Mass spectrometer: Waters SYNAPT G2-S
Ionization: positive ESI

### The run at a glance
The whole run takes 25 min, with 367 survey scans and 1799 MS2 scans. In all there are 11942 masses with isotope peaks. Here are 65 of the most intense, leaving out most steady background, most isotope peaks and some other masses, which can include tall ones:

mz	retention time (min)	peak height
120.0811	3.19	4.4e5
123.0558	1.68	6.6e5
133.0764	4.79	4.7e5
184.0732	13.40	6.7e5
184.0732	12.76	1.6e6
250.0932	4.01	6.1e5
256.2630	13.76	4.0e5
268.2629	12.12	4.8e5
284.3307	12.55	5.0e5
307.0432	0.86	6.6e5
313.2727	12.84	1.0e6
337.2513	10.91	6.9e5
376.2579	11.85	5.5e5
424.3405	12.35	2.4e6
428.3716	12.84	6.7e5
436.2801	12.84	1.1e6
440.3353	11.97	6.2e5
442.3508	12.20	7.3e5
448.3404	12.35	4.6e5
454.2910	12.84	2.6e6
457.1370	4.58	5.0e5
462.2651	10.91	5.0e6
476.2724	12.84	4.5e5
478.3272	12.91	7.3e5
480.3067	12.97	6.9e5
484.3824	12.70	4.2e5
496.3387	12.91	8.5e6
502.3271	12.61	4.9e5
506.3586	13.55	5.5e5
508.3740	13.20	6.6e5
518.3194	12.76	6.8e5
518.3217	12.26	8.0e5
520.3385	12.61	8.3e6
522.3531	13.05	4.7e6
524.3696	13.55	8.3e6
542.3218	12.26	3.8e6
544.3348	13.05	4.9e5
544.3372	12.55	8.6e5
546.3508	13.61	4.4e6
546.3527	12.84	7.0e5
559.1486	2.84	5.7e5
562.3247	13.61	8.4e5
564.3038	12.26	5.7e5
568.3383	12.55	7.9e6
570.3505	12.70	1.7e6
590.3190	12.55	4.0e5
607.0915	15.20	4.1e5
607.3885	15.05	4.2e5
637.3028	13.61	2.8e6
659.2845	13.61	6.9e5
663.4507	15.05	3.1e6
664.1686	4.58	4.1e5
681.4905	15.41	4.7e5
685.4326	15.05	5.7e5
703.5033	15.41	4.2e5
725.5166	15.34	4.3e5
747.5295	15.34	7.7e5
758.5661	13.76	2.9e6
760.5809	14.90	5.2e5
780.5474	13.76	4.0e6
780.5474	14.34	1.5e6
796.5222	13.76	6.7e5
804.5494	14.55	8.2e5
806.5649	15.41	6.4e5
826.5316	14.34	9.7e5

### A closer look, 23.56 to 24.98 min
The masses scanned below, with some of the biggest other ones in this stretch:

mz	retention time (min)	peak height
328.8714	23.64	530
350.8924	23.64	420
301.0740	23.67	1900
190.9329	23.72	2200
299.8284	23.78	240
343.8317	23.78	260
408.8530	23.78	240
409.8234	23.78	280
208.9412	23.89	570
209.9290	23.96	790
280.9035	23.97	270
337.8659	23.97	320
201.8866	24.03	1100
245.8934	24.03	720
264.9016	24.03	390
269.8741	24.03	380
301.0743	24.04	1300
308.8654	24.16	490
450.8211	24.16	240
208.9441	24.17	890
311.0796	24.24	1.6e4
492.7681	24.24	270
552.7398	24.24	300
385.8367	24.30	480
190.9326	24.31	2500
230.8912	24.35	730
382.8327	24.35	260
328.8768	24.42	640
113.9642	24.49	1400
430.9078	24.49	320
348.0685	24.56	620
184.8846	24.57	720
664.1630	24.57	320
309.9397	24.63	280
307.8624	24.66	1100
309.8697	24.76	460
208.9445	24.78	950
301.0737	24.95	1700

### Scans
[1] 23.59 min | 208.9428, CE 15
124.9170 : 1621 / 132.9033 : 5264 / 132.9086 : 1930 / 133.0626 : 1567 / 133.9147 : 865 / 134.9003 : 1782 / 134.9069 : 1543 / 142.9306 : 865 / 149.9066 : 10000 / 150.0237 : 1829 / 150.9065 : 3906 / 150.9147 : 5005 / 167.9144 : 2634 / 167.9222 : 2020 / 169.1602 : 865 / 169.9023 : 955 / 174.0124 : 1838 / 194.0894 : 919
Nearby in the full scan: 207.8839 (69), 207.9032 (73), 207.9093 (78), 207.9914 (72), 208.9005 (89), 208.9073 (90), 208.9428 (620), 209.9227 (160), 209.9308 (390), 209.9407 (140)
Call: Reads as inorganic or metal-containing ion. This scan alone may not settle the call. (p = 0.76) The spectrum may be mixed.

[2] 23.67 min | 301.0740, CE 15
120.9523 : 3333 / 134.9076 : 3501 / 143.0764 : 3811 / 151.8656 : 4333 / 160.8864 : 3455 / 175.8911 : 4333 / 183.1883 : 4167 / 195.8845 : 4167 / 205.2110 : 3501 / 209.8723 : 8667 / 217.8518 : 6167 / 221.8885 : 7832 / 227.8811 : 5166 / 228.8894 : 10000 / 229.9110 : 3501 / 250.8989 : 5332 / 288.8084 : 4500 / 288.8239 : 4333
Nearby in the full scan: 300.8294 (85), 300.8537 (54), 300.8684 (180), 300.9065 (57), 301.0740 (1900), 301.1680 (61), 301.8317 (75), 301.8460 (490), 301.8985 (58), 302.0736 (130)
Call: Composition C18H15NaOP+; not identified further. This ion alone may not settle the call. Some main peaks are unassigned, so the spectrum may be mixed.

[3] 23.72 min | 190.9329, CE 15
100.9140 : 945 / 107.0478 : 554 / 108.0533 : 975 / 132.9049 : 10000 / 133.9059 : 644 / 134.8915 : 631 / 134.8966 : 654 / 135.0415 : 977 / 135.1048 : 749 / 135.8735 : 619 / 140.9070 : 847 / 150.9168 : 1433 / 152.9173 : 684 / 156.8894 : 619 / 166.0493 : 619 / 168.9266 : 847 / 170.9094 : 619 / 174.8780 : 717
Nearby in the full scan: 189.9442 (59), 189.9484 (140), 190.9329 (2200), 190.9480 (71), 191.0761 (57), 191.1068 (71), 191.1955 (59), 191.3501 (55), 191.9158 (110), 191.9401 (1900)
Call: Reads as inorganic or metal-containing ion. This scan alone may not settle the call. (p = 0.78)

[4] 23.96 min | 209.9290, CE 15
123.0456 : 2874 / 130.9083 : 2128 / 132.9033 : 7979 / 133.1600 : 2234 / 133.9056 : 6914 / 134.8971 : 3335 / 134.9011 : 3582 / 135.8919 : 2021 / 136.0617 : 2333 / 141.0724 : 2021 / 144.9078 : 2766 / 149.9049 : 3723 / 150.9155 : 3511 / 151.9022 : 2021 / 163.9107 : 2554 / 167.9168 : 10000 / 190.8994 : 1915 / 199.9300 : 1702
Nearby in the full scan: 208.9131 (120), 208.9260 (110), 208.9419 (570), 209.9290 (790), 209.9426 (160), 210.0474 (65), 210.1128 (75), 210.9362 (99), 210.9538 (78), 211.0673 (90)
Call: Mass differences fit C2H5NO2 to 134.8971. No confident formula. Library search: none.

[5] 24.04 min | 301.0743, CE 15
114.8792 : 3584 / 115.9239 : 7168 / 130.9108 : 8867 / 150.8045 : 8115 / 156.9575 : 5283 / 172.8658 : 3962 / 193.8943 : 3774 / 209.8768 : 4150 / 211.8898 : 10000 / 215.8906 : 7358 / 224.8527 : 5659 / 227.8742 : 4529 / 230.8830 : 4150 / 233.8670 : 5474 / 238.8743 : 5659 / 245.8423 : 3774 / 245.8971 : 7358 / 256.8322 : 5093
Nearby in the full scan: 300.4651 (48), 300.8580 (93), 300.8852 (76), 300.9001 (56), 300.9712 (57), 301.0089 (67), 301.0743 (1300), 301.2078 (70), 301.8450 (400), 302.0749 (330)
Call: Composition C18H15NaOP+; not identified further. This ion alone may not settle the call. Some main peaks are unassigned, so the spectrum may be mixed.

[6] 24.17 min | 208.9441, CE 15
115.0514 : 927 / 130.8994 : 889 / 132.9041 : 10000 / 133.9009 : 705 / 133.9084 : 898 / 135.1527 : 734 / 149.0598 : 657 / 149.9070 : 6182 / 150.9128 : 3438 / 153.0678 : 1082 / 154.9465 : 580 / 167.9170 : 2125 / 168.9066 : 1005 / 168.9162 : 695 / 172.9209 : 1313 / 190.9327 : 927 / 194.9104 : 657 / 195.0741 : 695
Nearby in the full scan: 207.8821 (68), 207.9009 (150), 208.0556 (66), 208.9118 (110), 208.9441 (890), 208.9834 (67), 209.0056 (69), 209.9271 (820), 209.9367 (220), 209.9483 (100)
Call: Reads as inorganic or metal-containing ion. (p = 0.80) The spectrum may be mixed.

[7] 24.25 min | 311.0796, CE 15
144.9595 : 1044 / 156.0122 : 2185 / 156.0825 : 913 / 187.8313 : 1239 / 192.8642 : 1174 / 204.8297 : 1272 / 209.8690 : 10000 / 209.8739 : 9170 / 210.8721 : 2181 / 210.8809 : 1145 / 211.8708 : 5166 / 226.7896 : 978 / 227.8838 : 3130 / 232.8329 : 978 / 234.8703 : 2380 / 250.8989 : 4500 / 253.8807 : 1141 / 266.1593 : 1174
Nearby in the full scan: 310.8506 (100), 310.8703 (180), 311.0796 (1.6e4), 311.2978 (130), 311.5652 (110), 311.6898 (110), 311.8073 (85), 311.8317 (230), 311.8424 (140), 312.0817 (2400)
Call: Best ion formula, uncertain: C12H15N4O4S+. Some main peaks are unassigned, so the spectrum may be mixed.

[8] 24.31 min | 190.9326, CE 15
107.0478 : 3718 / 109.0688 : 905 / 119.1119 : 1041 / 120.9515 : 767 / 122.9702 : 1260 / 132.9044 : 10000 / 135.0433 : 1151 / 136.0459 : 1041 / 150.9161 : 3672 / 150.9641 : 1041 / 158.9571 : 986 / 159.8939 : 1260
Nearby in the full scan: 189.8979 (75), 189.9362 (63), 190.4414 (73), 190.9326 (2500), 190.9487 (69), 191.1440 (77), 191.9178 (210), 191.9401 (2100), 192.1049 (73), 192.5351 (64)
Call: Reads as inorganic or metal-containing ion. This scan alone may not settle the call. (p = 0.78)

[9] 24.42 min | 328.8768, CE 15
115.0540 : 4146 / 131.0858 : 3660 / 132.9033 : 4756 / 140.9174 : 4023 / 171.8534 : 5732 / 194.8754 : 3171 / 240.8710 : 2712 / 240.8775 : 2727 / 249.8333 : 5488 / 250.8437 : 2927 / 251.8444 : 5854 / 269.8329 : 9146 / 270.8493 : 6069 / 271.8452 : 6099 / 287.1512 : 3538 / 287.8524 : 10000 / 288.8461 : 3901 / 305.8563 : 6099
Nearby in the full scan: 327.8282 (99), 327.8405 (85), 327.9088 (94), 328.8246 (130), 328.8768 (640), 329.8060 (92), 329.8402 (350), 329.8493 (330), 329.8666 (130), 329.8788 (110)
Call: Small ions: 115.0540 C9H7+. No confident formula. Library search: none.

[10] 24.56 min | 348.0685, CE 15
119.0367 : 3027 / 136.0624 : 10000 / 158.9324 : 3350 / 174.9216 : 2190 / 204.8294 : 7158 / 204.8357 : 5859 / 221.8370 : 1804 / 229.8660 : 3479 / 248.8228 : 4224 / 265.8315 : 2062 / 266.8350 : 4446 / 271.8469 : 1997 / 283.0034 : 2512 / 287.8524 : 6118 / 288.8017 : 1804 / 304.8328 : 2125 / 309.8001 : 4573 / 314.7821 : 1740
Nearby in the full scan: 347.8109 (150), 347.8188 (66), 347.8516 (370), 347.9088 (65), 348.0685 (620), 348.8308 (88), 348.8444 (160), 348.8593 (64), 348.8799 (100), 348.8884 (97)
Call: Best ion formula, uncertain: C10H15N5O7P+. This spectrum alone may not be enough to confirm it. Some main peaks are unassigned, so the spectrum may be mixed. The spectrum may be mixed.

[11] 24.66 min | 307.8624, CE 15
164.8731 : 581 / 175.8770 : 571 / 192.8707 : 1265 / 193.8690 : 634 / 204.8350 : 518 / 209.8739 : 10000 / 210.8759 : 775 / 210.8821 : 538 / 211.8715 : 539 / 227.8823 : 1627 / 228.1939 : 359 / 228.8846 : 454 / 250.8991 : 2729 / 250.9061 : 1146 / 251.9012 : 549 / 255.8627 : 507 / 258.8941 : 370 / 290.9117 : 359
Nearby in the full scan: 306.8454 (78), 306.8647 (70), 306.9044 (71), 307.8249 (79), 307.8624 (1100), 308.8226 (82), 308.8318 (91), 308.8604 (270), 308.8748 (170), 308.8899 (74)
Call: Reads as inorganic or metal-containing ion. This scan alone may not settle the call. (p = 0.77)

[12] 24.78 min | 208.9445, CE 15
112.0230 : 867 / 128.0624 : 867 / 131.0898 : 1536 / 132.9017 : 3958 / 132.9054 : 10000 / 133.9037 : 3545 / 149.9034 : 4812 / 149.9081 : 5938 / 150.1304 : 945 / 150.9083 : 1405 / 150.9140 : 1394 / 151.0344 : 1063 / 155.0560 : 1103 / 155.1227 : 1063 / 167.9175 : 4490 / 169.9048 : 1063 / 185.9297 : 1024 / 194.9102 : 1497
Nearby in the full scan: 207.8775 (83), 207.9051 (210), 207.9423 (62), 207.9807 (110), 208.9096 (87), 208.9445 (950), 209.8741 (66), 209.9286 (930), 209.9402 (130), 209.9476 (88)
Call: Reads as inorganic or metal-containing ion. This scan alone may not settle the call. (p = 0.78)

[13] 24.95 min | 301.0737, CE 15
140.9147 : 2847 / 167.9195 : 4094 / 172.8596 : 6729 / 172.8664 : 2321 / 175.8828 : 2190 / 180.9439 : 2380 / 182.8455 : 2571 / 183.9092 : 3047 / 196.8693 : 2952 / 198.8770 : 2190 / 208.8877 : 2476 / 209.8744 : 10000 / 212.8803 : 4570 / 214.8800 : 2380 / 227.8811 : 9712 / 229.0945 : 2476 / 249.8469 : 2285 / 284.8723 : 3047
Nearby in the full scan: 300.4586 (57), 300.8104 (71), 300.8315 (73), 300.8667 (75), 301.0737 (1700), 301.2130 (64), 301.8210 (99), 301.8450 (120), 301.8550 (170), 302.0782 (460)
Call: Composition C18H15NaOP+; not identified further. This ion alone may not settle the call. Some main peaks are unassigned, so the spectrum may be mixed.

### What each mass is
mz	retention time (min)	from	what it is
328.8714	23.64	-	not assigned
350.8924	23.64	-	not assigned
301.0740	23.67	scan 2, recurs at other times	probably C18H15NaOP+ (the spectrum may be mixed) (perhaps background, or a peak's tail)
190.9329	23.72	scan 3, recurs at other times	probably an inorganic or metal-containing ion (perhaps background, or a peak's tail)
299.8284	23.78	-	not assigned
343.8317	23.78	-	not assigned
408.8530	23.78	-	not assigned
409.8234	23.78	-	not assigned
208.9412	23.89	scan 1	probably an inorganic or metal-containing ion
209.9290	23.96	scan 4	not assigned
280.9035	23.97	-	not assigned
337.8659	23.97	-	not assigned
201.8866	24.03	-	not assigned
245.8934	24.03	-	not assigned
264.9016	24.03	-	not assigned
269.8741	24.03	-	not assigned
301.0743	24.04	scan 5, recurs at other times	probably C18H15NaOP+ (the spectrum may be mixed) (perhaps background, or a peak's tail)
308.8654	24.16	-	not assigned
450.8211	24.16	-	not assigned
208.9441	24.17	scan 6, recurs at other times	probably an inorganic or metal-containing ion (perhaps background, or a peak's tail)
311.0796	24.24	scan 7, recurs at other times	tentatively C12H15N4O4S+ (the spectrum may be mixed) (perhaps background, or a peak's tail)
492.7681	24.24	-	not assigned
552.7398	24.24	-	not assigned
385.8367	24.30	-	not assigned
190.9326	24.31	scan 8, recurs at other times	probably an inorganic or metal-containing ion (perhaps background, or a peak's tail)
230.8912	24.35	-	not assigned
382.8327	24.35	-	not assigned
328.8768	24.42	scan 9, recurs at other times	not assigned (perhaps background, or a peak's tail)
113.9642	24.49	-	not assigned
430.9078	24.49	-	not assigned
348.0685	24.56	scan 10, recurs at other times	tentatively C10H15N5O7P+ (the spectrum may be mixed) (perhaps background, or a peak's tail)
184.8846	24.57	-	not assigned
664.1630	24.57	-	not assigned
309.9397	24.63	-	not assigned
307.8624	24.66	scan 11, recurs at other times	probably an inorganic or metal-containing ion (perhaps background, or a peak's tail)
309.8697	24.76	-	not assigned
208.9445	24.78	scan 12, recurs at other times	probably an inorganic or metal-containing ion (perhaps background, or a peak's tail)
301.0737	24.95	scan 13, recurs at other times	probably C18H15NaOP+ (the spectrum may be mixed) (perhaps background, or a peak's tail)